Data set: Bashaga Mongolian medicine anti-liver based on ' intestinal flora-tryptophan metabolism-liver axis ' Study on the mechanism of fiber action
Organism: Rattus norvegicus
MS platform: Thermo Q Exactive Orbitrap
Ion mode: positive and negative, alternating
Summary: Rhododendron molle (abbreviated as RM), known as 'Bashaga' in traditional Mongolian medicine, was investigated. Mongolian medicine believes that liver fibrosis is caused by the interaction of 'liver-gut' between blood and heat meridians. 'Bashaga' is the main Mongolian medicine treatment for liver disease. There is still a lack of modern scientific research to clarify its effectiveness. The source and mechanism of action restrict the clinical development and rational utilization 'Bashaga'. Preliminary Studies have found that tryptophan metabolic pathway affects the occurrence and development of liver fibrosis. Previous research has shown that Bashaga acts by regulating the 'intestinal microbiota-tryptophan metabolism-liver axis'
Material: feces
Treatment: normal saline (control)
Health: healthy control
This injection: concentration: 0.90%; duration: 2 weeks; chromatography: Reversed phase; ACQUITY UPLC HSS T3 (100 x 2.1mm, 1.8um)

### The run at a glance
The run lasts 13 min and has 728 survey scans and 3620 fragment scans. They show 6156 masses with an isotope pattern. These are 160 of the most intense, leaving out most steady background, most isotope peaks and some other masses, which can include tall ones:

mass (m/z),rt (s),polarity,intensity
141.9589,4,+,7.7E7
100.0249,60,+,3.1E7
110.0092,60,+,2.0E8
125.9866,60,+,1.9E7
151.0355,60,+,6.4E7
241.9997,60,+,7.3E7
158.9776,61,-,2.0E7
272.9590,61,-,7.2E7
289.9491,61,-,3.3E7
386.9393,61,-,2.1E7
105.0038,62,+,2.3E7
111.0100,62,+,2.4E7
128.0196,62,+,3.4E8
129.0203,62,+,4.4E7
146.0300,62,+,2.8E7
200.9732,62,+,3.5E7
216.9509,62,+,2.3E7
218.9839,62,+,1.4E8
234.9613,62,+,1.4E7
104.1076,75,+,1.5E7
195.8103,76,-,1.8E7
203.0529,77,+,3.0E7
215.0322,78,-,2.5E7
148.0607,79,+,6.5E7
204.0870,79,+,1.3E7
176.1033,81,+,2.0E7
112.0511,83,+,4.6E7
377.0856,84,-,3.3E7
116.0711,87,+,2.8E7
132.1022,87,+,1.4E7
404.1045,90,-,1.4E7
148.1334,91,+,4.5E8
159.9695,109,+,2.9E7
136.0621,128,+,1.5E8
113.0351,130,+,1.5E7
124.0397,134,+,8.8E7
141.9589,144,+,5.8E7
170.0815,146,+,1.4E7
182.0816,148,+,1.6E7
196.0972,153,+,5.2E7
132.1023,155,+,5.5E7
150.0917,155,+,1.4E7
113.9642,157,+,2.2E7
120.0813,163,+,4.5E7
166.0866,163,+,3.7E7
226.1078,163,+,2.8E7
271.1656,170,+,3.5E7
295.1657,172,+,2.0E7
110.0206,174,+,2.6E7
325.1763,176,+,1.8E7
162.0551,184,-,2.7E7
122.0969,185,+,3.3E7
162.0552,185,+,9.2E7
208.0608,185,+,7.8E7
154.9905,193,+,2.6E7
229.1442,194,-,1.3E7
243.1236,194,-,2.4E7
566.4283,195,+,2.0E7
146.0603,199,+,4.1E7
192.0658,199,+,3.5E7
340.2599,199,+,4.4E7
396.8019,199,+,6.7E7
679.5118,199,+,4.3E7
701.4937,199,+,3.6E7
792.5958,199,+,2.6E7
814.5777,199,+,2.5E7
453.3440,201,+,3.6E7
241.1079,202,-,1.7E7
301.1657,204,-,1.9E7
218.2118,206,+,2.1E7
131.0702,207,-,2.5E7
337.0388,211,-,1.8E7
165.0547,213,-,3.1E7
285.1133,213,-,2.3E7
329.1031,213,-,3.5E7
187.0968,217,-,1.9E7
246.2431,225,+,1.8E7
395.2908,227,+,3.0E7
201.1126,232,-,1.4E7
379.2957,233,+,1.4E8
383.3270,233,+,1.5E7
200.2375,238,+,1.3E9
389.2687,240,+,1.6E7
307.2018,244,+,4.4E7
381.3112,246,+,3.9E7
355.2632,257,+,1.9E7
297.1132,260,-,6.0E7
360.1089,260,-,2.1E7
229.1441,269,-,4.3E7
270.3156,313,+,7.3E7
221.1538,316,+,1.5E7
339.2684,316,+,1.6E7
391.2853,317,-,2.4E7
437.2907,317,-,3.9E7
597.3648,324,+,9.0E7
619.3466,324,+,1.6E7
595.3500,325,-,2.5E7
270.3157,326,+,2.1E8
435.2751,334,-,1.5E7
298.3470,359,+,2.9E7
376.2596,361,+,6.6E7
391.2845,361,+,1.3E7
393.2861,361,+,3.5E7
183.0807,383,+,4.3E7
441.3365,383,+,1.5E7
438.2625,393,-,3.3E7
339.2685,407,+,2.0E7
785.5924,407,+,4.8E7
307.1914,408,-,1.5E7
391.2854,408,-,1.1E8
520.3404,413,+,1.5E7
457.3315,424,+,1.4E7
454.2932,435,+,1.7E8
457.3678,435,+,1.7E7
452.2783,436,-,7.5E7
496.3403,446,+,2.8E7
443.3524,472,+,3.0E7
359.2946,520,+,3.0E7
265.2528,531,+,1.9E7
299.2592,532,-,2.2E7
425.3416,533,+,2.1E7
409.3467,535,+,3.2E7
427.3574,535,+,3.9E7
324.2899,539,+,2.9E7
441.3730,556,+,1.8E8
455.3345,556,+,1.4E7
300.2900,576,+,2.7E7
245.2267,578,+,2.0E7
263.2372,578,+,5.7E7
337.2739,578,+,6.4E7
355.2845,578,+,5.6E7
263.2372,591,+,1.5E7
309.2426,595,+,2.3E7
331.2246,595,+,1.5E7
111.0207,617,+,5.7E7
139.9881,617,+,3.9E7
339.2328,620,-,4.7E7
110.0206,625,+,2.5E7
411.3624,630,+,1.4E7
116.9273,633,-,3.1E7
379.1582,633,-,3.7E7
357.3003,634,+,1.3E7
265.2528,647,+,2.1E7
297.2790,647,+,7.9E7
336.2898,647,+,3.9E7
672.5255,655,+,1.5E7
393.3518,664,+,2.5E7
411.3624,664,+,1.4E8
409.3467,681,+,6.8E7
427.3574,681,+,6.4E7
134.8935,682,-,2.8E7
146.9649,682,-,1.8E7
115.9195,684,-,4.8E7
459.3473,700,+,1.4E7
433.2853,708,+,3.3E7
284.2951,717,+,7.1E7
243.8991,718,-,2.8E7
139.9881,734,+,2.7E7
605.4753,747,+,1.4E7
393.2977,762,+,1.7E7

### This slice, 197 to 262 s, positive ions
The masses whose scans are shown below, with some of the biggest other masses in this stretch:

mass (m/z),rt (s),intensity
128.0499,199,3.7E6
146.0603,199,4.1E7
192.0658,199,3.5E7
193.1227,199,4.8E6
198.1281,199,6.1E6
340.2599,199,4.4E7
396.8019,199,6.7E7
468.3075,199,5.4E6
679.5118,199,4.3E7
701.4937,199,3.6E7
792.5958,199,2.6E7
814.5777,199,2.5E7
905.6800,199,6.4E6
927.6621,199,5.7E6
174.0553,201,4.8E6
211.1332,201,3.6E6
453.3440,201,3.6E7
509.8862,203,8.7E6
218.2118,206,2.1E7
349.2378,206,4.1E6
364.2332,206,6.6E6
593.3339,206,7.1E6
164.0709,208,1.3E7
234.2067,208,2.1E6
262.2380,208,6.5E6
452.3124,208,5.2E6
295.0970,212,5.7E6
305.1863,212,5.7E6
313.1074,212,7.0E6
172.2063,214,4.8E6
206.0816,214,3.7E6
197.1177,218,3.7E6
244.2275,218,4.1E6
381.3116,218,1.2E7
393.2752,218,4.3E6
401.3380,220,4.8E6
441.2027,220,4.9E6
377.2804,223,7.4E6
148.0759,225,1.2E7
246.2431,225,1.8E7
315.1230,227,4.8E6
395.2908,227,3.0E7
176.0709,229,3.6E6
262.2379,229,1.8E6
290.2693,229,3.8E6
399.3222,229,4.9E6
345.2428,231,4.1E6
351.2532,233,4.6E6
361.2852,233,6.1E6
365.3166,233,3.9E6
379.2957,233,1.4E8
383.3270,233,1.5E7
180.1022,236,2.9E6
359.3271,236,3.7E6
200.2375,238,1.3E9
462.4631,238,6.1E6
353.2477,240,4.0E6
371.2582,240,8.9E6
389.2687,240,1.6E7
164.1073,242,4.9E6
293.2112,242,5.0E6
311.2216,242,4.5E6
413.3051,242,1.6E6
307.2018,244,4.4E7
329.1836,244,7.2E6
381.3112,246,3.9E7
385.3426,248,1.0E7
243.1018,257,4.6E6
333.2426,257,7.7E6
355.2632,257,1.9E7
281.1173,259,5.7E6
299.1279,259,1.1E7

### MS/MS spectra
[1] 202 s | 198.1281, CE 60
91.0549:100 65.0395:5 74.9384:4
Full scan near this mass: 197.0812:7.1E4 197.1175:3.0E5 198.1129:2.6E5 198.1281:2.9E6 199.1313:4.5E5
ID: The ion is C14H16N+. Class: Benzene and substituted derivatives.
Assigned peaks: 65.0395: C5H5+; 91.0549: C7H7+

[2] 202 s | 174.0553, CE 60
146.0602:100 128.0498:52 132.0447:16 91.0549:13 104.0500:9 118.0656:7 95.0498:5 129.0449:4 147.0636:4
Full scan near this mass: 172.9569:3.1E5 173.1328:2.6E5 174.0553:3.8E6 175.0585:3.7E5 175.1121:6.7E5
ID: The ion is C10H8NO2+. Class: Indoles and derivatives.
Assigned peaks: 91.0549: C7H7+; 104.0500: C7H6N+; 118.0656: C8H8N+; 128.0498: C9H6N+; 132.0447: C8H6NO+; 146.0602: C9H8NO+

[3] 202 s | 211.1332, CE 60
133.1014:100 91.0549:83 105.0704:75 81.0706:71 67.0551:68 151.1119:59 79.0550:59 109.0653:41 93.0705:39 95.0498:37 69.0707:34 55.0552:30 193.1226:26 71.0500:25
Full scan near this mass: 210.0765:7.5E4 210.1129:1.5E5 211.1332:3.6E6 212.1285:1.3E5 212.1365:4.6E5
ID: C12H19O3+; most likely C12H18O3 as [M+H]+. No structure assigned.
Assigned peaks: 55.0552: C4H7+; 67.0551: C5H7+; 69.0707: C5H9+; 71.0500: C4H7O+; 79.0550: C6H7+; 81.0706: C6H9+; 91.0549: C7H7+; 93.0705: C7H9+; 95.0498: C6H7O+; 105.0704: C8H9+; 109.0653: C7H9O+; 133.1014: C10H13+; 151.1119: C10H15O+; 193.1226: C12H17O2+

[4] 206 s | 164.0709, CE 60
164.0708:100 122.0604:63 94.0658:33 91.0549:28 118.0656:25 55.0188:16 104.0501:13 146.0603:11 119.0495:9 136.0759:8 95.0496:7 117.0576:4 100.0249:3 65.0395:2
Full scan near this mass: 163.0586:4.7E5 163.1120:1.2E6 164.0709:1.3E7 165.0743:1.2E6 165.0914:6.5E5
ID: C9H10NO2+; most likely C9H9NO2 as [M+H]+. No structure assigned.
Structure candidates for C9H9NO2 [M+H]+, most likely first: O=C1CCc2cccc(O)c2N1: 25%; 5-hydroxy-3,4-dihydro-2(1h)-quinolinone, O=C1CCc2c(O)cccc2N1: 11%; O=C1CCc2cc(O)ccc2N1: 6%; something else: 58%
Assigned peaks: 55.0188: C3H3O+; 91.0549: C7H7+; 94.0658: C6H8N+; 95.0496: C6H7O+; 104.0501: C7H6N+; 118.0656: C8H8N+; 119.0495: C8H7O+; 122.0604: C7H8NO+; 136.0759: C8H10NO+; 146.0603: C9H8NO+; 164.0708: precursor

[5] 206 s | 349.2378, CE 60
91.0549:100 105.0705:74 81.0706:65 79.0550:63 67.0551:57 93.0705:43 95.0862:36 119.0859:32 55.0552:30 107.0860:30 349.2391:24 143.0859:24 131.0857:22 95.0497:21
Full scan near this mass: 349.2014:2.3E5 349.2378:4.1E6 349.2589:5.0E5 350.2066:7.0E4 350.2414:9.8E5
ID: The ion is C21H33O4+.
Assigned peaks: 55.0552: C4H7+; 67.0551: C5H7+; 79.0550: C6H7+; 81.0706: C6H9+; 91.0549: C7H7+; 93.0705: C7H9+; 95.0497: C6H7O+; 95.0862: C7H11+; 105.0705: C8H9+; 107.0860: C8H11+; 119.0859: C9H11+; 131.0857: C10H11+; 143.0859: C11H11+; 349.2391: precursor

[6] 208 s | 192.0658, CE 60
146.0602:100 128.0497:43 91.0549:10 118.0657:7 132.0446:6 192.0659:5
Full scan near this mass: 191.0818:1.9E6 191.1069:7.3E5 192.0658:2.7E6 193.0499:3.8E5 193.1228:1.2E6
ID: C10H9NO3, seen as [M+H]+. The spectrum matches (2-oxo-2,3-dihydro-1H-indol-3-yl)acetic acid, O=C(O)CC1C(=O)Nc2ccccc21 (MSI level 2). The isomer 2-oxo-1,2,3,4-tetrahydroquinoline-4-carboxylic acid (O=C1CC(C(=O)O)c2ccccc2N1) fits about as well. (Organoheterocyclic compounds / Indoles and derivatives).
Assigned peaks: 91.0549: C7H7+; 118.0657: C8H8N+; 128.0497: C9H6N+; 132.0446: C8H6NO+; 146.0602: C9H8NO+; 192.0659: precursor

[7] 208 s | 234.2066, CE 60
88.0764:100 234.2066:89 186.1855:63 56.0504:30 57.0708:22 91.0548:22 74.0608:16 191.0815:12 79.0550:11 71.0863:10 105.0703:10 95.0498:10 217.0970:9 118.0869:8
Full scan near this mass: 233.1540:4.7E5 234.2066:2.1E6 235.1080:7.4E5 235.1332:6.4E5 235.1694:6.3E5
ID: C12H28NO3+; most likely C12H27NO3 as [M+H]+. No structure assigned. Class: Organonitrogen compounds.
Structure candidates for C12H27NO3 [M+H]+, most likely first: N,N-bis(2-hydroxyethyl)octan-1-amine oxide, CCCCCCCC[N+]([O-])(CCO)CCO: 52%; CCCCC(CC)C[N+]([O-])(CCO)CCO (in silico): 3%; something else: 45%
Assigned peaks: 56.0504: C3H6N+; 57.0708: C4H9+; 71.0863: C5H11+; 74.0608: C3H8NO+; 79.0550: C6H7+; 88.0764: C4H10NO+; 91.0548: C7H7+; 95.0498: C6H7O+; 105.0703: C8H9+; 118.0869: C5H12NO2+; 186.1855: C11H24NO+; 234.2066: precursor

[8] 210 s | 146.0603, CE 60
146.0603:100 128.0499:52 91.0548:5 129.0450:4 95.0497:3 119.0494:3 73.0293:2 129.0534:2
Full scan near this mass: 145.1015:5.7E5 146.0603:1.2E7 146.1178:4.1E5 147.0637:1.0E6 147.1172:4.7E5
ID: Comes out with scan 6, whose fragments include this mass, so it may be a piece formed before the scan. Going by this scan only: The ion is C9H8NO+. Class: Isoquinolines and derivatives. Possibly formed in the source.
Assigned peaks: 91.0548: C7H7+; 119.0494: C8H7O+; 128.0499: C9H6N+; 146.0603: precursor

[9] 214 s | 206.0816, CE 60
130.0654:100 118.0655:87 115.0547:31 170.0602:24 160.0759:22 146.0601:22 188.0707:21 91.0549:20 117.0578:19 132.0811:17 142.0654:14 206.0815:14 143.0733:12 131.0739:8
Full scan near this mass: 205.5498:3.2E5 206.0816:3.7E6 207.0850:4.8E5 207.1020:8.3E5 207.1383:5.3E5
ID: Level 2: Indolelactic acid | C11H11NO3 | [M+H]+ | O=C(O)C(O)Cc1c[nH]c2ccccc12. Belongs to Indoles and derivatives.
Assigned peaks: 91.0549: C7H7+; 115.0547: C9H7+; 117.0578: C8H7N+•; 118.0655: C8H8N+ from *c1c[nH]c2ccccc12; 130.0654: C9H8N+ indolylmethyl (quinolinium); 132.0811: C9H10N+ from *Cc1c[nH]c2ccccc12; 142.0654: C10H8N+; 143.0733: C10H9N+•; 146.0601: C9H8NO+; 160.0759: C10H10NO+; 170.0602: C11H8NO+; 188.0707: C11H10NO2+; 206.0815: precursor

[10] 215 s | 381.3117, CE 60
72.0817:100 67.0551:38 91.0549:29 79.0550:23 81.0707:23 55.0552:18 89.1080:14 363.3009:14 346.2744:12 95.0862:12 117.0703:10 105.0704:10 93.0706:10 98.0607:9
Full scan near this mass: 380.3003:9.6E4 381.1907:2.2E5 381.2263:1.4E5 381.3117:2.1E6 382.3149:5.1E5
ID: C22H41N2O3+; most likely C22H40N2O3 as [M+H]+. No structure assigned.
Assigned peaks: 55.0552: C4H7+; 67.0551: C5H7+; 72.0817: C4H10N+; 79.0550: C6H7+; 81.0707: C6H9+; 89.1080: C4H13N2+; 91.0549: C7H7+; 93.0706: C7H9+; 95.0862: C7H11+; 98.0607: C5H8NO+; 105.0704: C8H9+; 117.0703: C9H9+

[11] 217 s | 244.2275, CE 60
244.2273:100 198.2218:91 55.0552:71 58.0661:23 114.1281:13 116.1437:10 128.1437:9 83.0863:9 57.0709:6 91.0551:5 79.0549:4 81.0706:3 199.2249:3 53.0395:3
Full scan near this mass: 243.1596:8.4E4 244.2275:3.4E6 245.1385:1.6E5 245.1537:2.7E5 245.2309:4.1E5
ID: C14H30NO2+; most likely C14H29NO2 as [M+H]+. No structure assigned. Class: Carboxylic acids and derivatives.
Structure candidates for C14H29NO2 [M+H]+, most likely first: 2-Amino-tetradecanoic acid, CCCCCCCCCCCCC(N)C(=O)O: 8%; 2-(dimethylamino)-2-pentylheptanoic acid, CCCCCC(CCCCC)(C(=O)O)N(C)C: 4%; something else: 88%
Assigned peaks: 55.0552: C4H7+; 57.0709: C4H9+; 58.0661: C3H8N+; 79.0549: C6H7+; 83.0863: C6H11+; 91.0551: C7H7+; 114.1281: C7H16N+; 116.1437: C7H18N+; 128.1437: C8H18N+; 198.2218: C13H28N+; 244.2273: precursor

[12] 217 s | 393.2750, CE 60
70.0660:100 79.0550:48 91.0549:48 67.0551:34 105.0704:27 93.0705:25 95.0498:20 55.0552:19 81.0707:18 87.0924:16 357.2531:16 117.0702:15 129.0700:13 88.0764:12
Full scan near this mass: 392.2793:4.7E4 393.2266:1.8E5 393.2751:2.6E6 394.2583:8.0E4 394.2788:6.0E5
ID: Best ion formula, uncertain: C22H37N2O4+.
Assigned peaks: 55.0552: C4H7+; 67.0551: C5H7+; 70.0660: C4H8N+; 79.0550: C6H7+; 81.0707: C6H9+; 87.0924: C4H11N2+; 88.0764: C4H10NO+; 91.0549: C7H7+; 93.0705: C7H9+; 95.0498: C6H7O+; 105.0704: C8H9+; 117.0702: C9H9+; 129.0700: C10H9+

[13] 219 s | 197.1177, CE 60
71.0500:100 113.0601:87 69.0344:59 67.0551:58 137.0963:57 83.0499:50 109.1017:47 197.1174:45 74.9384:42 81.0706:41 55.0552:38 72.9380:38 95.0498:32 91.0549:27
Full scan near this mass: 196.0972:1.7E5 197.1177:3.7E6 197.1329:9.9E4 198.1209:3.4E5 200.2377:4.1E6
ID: The ion is C11H17O3+.
Assigned peaks: 55.0552: C4H7+; 67.0551: C5H7+; 69.0344: C4H5O+; 71.0500: C4H7O+; 81.0706: C6H9+; 83.0499: C5H7O+; 91.0549: C7H7+; 95.0498: C6H7O+; 109.1017: C8H13+; 113.0601: C6H9O2+; 137.0963: C9H13O+; 197.1174: precursor

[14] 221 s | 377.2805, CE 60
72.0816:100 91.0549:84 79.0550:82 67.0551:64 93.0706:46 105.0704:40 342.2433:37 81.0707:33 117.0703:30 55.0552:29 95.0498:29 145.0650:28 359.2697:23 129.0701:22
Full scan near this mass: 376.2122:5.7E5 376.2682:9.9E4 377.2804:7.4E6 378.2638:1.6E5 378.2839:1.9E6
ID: Best ion formula, uncertain: C22H37N2O3+.
Assigned peaks: 55.0552: C4H7+; 67.0551: C5H7+; 72.0816: C4H10N+; 79.0550: C6H7+; 81.0707: C6H9+; 91.0549: C7H7+; 93.0706: C7H9+; 95.0498: C6H7O+; 105.0704: C8H9+; 117.0703: C9H9+; 129.0701: C10H9+; 145.0650: C10H9O+

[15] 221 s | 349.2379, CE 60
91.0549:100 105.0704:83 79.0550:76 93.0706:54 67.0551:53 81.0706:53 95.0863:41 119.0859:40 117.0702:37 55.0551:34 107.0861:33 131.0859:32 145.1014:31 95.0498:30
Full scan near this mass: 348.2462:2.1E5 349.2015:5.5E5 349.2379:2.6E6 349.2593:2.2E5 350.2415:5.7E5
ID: Level 3: related to the [M+H]+ ion of Corticosterone, CC12CCC(=O)C=C1CCC1C2C(O)CC2(C)C(C(=O)CO)CCC12, with +H2 (+2.0157 Da). Likely C21H32O4, observed as [M+H]+. Likely change: two more hydrogens (a reduced form). The scaffold is a hypothesis.
Assigned peaks: 55.0551: C4H7+; 67.0551: C5H7+; 79.0550: C6H7+; 81.0706: C6H9+; 91.0549: C7H7+; 93.0706: C7H9+; 95.0498: C6H7O+; 95.0863: C7H11+; 105.0704: C8H9+; 107.0861: C8H11+; 117.0702: C9H9+; 119.0859: C9H11+; 131.0859: C10H11+; 145.1014: C11H13+

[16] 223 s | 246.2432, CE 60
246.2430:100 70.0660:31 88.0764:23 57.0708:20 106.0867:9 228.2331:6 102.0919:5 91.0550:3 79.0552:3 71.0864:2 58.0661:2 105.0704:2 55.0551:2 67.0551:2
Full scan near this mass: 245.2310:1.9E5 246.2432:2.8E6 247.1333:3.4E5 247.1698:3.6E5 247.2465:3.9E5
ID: The ion is C14H32NO2+.
Assigned peaks: 55.0551: C4H7+; 57.0708: C4H9+; 67.0551: C5H7+; 71.0864: C5H11+; 79.0552: C6H7+; 228.2331: C14H30NO+; 246.2430: precursor

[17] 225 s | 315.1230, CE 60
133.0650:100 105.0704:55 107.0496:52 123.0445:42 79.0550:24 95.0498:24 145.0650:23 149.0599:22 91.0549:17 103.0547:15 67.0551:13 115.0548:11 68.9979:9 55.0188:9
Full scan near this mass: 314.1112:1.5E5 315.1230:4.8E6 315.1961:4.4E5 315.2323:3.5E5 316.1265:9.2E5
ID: C18H19O5+; most likely C18H18O5 as [M+H]+. No structure assigned.
Structure candidates for C18H18O5 [M+H]+, most likely first: 5-Hydroxyenterolactone, O=C1OCC(Cc2cccc(O)c2)C1Cc1cc(O)cc(O)c1: 15%; O=C1OCC(C(O)c2cccc(O)c2)C1Cc1cccc(O)c1: 5%; 6-Hydroxyenterolactone, O=C1OCC(Cc2cccc(O)c2)C1Cc1cc(O)ccc1O: 4%; 2-Hydroxyenterolactone, O=C1OCC(Cc2cccc(O)c2)C1Cc1cccc(O)c1O: 3%; something else: 73%
Assigned peaks: 55.0188: C3H3O+; 67.0551: C5H7+; 68.9979: C3HO2+; 79.0550: C6H7+; 91.0549: C7H7+; 95.0498: C6H7O+; 103.0547: C8H7+; 105.0704: C8H9+; 107.0496: C7H7O+; 115.0548: C9H7+; 123.0445: C7H7O2+; 133.0650: C9H9O+; 145.0650: C10H9O+; 149.0599: C9H9O2+

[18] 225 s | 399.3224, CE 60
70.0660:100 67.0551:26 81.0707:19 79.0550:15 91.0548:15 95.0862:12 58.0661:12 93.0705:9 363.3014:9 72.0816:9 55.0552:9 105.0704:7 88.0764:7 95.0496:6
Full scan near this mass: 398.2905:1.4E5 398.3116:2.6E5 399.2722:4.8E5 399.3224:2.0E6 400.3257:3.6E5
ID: C22H43N2O4+; most likely C22H42N2O4 as [M+H]+. No structure assigned.
Assigned peaks: 55.0552: C4H7+; 58.0661: C3H8N+; 67.0551: C5H7+; 70.0660: C4H8N+; 72.0816: C4H10N+; 79.0550: C6H7+; 81.0707: C6H9+; 88.0764: C4H10NO+; 91.0548: C7H7+; 93.0705: C7H9+; 95.0496: C6H7O+; 95.0862: C7H11+; 105.0704: C8H9+; 363.3014: C22H39N2O2+

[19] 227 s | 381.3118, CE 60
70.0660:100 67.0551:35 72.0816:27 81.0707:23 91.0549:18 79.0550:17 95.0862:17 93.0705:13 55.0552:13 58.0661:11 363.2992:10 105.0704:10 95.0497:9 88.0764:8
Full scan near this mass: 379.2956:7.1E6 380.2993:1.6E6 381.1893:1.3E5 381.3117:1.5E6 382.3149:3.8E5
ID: C22H41N2O3+; most likely C22H40N2O3 as [M+H]+. No structure assigned.
Assigned peaks: 55.0552: C4H7+; 58.0661: C3H8N+; 67.0551: C5H7+; 70.0660: C4H8N+; 72.0816: C4H10N+; 79.0550: C6H7+; 81.0707: C6H9+; 88.0764: C4H10NO+; 91.0549: C7H7+; 93.0705: C7H9+; 95.0497: C6H7O+; 95.0862: C7H11+; 105.0704: C8H9+

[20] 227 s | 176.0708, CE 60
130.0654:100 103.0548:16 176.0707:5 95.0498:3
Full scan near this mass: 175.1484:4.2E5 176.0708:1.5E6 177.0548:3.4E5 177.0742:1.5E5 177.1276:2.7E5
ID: C10H10NO2+; most likely C10H9NO2 as [M+H]+. No structure assigned.
Structure candidates for C10H9NO2 [M+H]+, most likely first: Indole-3-acetic acid, O=C(O)Cc1c[nH]c2ccccc12: 23%; 3,4-dihydroisoquinoline-1-carboxylic acid, O=C(O)C1=NCCc2ccccc21: 4%; something else: 73%
Assigned peaks: 103.0548: C8H7+; 130.0654: C9H8N+; 176.0707: precursor

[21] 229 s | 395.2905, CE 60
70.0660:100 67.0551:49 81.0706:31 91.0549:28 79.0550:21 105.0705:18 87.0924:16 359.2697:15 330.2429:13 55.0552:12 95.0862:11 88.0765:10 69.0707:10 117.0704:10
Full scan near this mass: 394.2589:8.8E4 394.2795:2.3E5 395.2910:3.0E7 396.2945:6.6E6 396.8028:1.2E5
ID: Best ion formula, uncertain: C22H39N2O4+.
Assigned peaks: 55.0552: C4H7+; 67.0551: C5H7+; 69.0707: C5H9+; 70.0660: C4H8N+; 79.0550: C6H7+; 81.0706: C6H9+; 87.0924: C4H11N2+; 88.0765: C4H10NO+; 91.0549: C7H7+; 95.0862: C7H11+; 105.0705: C8H9+; 117.0704: C9H9+

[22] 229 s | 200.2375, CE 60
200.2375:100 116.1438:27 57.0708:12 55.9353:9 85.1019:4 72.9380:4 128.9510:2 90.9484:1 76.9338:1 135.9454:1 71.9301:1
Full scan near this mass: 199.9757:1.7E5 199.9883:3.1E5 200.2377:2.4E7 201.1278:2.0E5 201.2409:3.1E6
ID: The ion is C13H30N+. Class: Organonitrogen compounds.
Assigned peaks: 57.0708: C4H9+; 85.1019: C6H13+; 116.1438: C7H18N+; 200.2375: precursor

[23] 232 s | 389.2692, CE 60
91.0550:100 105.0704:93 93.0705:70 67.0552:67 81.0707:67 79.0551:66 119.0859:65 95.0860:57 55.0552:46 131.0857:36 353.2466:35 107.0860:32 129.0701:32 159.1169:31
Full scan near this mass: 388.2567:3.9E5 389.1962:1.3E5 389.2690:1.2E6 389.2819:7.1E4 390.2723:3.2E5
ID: The ion is C24H37O4+.
Assigned peaks: 55.0552: C4H7+; 67.0552: C5H7+; 79.0551: C6H7+; 81.0707: C6H9+; 91.0550: C7H7+; 93.0705: C7H9+; 95.0860: C7H11+; 105.0704: C8H9+; 107.0860: C8H11+; 119.0859: C9H11+; 129.0701: C10H9+; 131.0857: C10H11+; 159.1169: C12H15+

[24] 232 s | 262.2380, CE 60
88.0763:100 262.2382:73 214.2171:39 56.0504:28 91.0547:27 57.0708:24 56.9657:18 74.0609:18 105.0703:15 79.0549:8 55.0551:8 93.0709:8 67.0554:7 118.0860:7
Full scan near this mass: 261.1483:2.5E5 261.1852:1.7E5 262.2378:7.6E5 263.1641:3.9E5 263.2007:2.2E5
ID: The ion is C14H32NO3+. Another ion of the same compound would help confirm this.
Assigned peaks: 55.0551: C4H7+; 56.0504: C3H6N+; 57.0708: C4H9+; 67.0554: C5H7+; 74.0609: C3H8NO+; 79.0549: C6H7+; 88.0763: C4H10NO+; 91.0547: C7H7+; 93.0709: C7H9+; 105.0703: C8H9+; 118.0860: C5H12NO2+; 214.2171: C13H28NO+; 262.2382: precursor

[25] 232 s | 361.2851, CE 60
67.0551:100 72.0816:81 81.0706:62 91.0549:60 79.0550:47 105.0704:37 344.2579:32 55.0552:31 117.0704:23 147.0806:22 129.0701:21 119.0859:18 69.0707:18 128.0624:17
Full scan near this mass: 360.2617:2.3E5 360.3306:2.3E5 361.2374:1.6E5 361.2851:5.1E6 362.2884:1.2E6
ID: Best ion formula, uncertain: C22H37N2O2+.
Assigned peaks: 55.0552: C4H7+; 67.0551: C5H7+; 69.0707: C5H9+; 72.0816: C4H10N+; 79.0550: C6H7+; 81.0706: C6H9+; 91.0549: C7H7+; 105.0704: C8H9+; 117.0704: C9H9+; 119.0859: C9H11+; 128.0624: C10H8+•; 129.0701: C10H9+; 147.0806: C10H11O+

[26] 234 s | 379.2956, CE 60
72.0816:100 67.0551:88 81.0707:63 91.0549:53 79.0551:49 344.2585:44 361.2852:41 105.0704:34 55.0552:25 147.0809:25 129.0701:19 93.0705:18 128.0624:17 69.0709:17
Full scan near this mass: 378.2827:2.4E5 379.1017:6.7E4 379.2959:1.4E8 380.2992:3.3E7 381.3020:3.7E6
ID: Best ion formula, uncertain: C22H39N2O3+. Another ion of the same compound would help confirm this.
Assigned peaks: 55.0552: C4H7+; 67.0551: C5H7+; 69.0709: C5H9+; 72.0816: C4H10N+; 79.0551: C6H7+; 81.0707: C6H9+; 91.0549: C7H7+; 93.0705: C7H9+; 105.0704: C8H9+; 128.0624: C10H8+•; 129.0701: C10H9+; 147.0809: C10H11O+

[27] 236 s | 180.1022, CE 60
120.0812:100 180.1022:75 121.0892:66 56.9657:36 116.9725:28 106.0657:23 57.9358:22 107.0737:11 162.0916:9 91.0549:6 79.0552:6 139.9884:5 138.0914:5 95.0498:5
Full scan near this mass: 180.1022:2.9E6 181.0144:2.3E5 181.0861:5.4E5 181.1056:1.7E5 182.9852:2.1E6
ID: The ion is C10H14NO2+.
Assigned peaks: 79.0552: C6H7+; 91.0549: C7H7+; 95.0498: C6H7O+; 106.0657: C7H8N+; 107.0737: C7H9N+•; 120.0812: C8H10N+; 121.0892: C8H11N+•; 138.0914: C8H12NO+; 162.0916: C10H12NO+; 180.1022: precursor

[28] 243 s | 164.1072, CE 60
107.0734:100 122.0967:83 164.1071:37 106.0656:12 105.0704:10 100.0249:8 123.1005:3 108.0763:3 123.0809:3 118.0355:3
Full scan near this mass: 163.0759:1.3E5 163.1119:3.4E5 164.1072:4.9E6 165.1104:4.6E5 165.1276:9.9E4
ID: C10H14NO+; most likely C10H13NO as [M+H]+. No structure assigned. Class: Benzene and substituted derivatives.
Structure candidates for C10H13NO [M+H]+, most likely first: N-(2,4-Dimethylphenyl)acetamide, CC(=O)Nc1ccc(C)cc1C: 5%; N-(5-methyl-3-methylidenecyclohexa-1,5-dien-1-yl)acetamide, C=C1C=C(NC(C)=O)C=C(C)C1: 5%; N-(3,4-dimethylphenyl)acetamide, CC(=O)Nc1ccc(C)c(C)c1: 3%; something else: 87%
Assigned peaks: 105.0704: C8H9+; 106.0656: C7H8N+; 107.0734: C7H9N+•; 122.0967: C8H12N+; 164.1071: precursor

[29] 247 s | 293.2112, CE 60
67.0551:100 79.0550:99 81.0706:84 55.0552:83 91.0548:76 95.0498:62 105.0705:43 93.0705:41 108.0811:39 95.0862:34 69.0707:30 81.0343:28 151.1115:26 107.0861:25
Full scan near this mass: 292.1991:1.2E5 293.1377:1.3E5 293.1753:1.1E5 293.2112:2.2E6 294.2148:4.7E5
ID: The ion is C18H29O3+.
Assigned peaks: 55.0552: C4H7+; 67.0551: C5H7+; 69.0707: C5H9+; 79.0550: C6H7+; 81.0343: C5H5O+; 81.0706: C6H9+; 91.0548: C7H7+; 93.0705: C7H9+; 95.0498: C6H7O+; 95.0862: C7H11+; 105.0705: C8H9+; 107.0861: C8H11+

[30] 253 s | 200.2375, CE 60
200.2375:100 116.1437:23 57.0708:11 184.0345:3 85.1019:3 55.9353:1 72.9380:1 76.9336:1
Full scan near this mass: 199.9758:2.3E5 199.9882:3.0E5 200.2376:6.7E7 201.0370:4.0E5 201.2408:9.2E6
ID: The ion is C13H30N+. Class: Organonitrogen compounds.
Assigned peaks: 57.0708: C4H9+; 85.1019: C6H13+; 116.1437: C7H18N+; 200.2375: precursor

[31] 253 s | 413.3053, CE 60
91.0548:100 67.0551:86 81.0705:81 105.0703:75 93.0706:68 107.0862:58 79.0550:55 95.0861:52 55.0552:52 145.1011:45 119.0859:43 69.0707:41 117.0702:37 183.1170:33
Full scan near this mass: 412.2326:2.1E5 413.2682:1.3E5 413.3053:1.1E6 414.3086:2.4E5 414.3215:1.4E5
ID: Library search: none. Formula: undetermined. Fragments with one fitting formula: 119.0859 C9H11+, 117.0702 C9H9+, 107.0862 C8H11+, 105.0703 C8H9+, 95.0861 C7H11+, 93.0706 C7H9+, 91.0548 C7H7+, 81.0705 C6H9+, 79.0550 C6H7+, 69.0707 C5H9+, 67.0551 C5H7+. Possible markers: 91.0548 (benzyl or tropylium).

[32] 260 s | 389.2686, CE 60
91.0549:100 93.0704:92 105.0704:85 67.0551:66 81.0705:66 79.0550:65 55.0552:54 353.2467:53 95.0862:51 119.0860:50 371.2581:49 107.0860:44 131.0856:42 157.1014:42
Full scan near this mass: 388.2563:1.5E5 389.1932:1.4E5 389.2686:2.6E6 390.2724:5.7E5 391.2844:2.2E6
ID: The ion is C24H37O4+.
Assigned peaks: 55.0552: C4H7+; 67.0551: C5H7+; 79.0550: C6H7+; 81.0705: C6H9+; 91.0549: C7H7+; 93.0704: C7H9+; 95.0862: C7H11+; 105.0704: C8H9+; 107.0860: C8H11+; 119.0860: C9H11+; 131.0856: C10H11+; 157.1014: C12H13+

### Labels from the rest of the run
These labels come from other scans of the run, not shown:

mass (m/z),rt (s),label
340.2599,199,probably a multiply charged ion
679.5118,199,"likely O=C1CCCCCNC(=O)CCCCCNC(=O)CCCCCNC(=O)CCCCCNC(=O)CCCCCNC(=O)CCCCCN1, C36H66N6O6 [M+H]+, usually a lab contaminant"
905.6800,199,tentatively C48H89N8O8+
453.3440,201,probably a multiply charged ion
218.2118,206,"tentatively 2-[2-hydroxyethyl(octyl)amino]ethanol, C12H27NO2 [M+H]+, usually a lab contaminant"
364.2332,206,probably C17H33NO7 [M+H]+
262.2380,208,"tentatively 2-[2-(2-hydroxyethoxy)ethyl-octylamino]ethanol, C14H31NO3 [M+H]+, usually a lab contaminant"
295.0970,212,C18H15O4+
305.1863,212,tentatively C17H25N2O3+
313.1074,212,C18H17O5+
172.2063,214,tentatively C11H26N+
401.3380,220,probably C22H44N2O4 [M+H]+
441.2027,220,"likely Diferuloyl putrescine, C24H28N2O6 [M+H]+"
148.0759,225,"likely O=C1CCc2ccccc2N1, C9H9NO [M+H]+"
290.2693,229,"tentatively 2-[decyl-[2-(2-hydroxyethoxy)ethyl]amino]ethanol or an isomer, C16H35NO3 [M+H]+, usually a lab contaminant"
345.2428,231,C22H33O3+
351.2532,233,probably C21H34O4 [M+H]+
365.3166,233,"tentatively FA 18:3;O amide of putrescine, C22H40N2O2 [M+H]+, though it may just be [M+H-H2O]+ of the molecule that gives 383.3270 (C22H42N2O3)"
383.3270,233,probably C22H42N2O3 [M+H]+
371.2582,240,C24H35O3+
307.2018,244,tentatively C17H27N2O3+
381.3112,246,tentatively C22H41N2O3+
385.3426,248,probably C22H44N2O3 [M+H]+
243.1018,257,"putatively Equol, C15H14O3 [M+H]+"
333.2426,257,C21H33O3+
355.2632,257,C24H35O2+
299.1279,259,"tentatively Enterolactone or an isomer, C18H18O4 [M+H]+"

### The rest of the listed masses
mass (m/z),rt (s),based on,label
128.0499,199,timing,"probably an in-source fragment of the molecule that gives 192.0658 (putatively (2-oxo-2,3-dihydro-1H-indol-3-yl)acetic acid or an isomer)"
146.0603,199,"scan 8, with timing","C9H8NO+, probably an in-source fragment of the molecule that gives 192.0658 (putatively (2-oxo-2,3-dihydro-1H-indol-3-yl)acetic acid or an isomer)"
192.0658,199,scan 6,"putatively (2-oxo-2,3-dihydro-1H-indol-3-yl)acetic acid or an isomer, C10H9NO3 [M+H]+"
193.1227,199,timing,probably [M+H-H2O]+ of the molecule that gives 211.1332 (C12H18O3)
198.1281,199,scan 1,C14H16N+
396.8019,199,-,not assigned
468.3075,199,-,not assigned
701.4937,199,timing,"probably [M+Na]+ of the molecule that gives 679.5118 (C36H66N6O6), usually a lab contaminant"
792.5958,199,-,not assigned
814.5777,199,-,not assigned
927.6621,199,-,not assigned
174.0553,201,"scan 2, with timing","probably [M+H-H2O]+ of the molecule that gives 192.0658 (putatively (2-oxo-2,3-dihydro-1H-indol-3-yl)acetic acid or an isomer)"
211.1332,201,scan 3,probably C12H18O3 [M+H]+
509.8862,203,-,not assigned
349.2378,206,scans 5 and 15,probably C21H32O4 [M+H]+
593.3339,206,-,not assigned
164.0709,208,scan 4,probably C9H9NO2 [M+H]+
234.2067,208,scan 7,probably C12H27NO3 [M+H]+
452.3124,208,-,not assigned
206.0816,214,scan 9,"putatively Indolelactic acid, C11H11NO3 [M+H]+"
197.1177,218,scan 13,C11H17O3+
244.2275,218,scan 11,probably C14H29NO2 [M+H]+
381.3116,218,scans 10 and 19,probably C22H40N2O3 [M+H]+
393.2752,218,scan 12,tentatively C22H37N2O4+
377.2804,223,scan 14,tentatively C22H37N2O3+
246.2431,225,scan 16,C14H32NO2+
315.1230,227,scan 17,probably C18H18O5 [M+H]+
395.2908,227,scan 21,tentatively C22H39N2O4+
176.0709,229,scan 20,probably C10H9NO2 [M+H]+
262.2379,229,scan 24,probably C14H32NO3+
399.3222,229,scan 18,probably C22H42N2O4 [M+H]+
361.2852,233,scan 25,tentatively C22H37N2O2+
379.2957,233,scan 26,tentatively C22H39N2O3+
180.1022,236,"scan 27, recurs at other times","C10H14NO2+ (perhaps background, or a peak's tail)"
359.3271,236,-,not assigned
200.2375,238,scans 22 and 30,C13H30N+
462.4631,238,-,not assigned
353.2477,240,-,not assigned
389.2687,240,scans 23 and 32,C24H37O4+
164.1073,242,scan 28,probably C10H13NO [M+H]+
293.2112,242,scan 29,C18H29O3+
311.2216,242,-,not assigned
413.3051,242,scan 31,not assigned
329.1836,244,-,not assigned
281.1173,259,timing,probably [M+H-H2O]+ of the molecule that gives 299.1279 (tentatively Enterolactone or an isomer)

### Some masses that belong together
- At 199 s, 4 masses probably come from one molecule, putatively (2-oxo-2,3-dihydro-1H-indol-3-yl)acetic acid or an isomer (C10H9NO3): 192.0658 [M+H]+, 174.0553 [M+H-H2O]+, 128.0499 fragment and 146.0603 fragment.
- At 199 s, 2 masses probably come from one molecule, likely O=C1CCCCCNC(=O)CCCCCNC(=O)CCCCCNC(=O)CCCCCNC(=O)CCCCCNC(=O)CCCCCN1 (C36H66N6O6), usually a lab contaminant: 679.5118 [M+H]+ and 701.4937 [M+Na]+.
- At 201 s, 2 masses probably come from one molecule, C12H18O3: 211.1332 [M+H]+ and 193.1227 [M+H-H2O]+.
- At 259 s, 2 masses probably come from one molecule, tentatively Enterolactone or an isomer (C18H18O4): 299.1279 [M+H]+ and 281.1173 [M+H-H2O]+.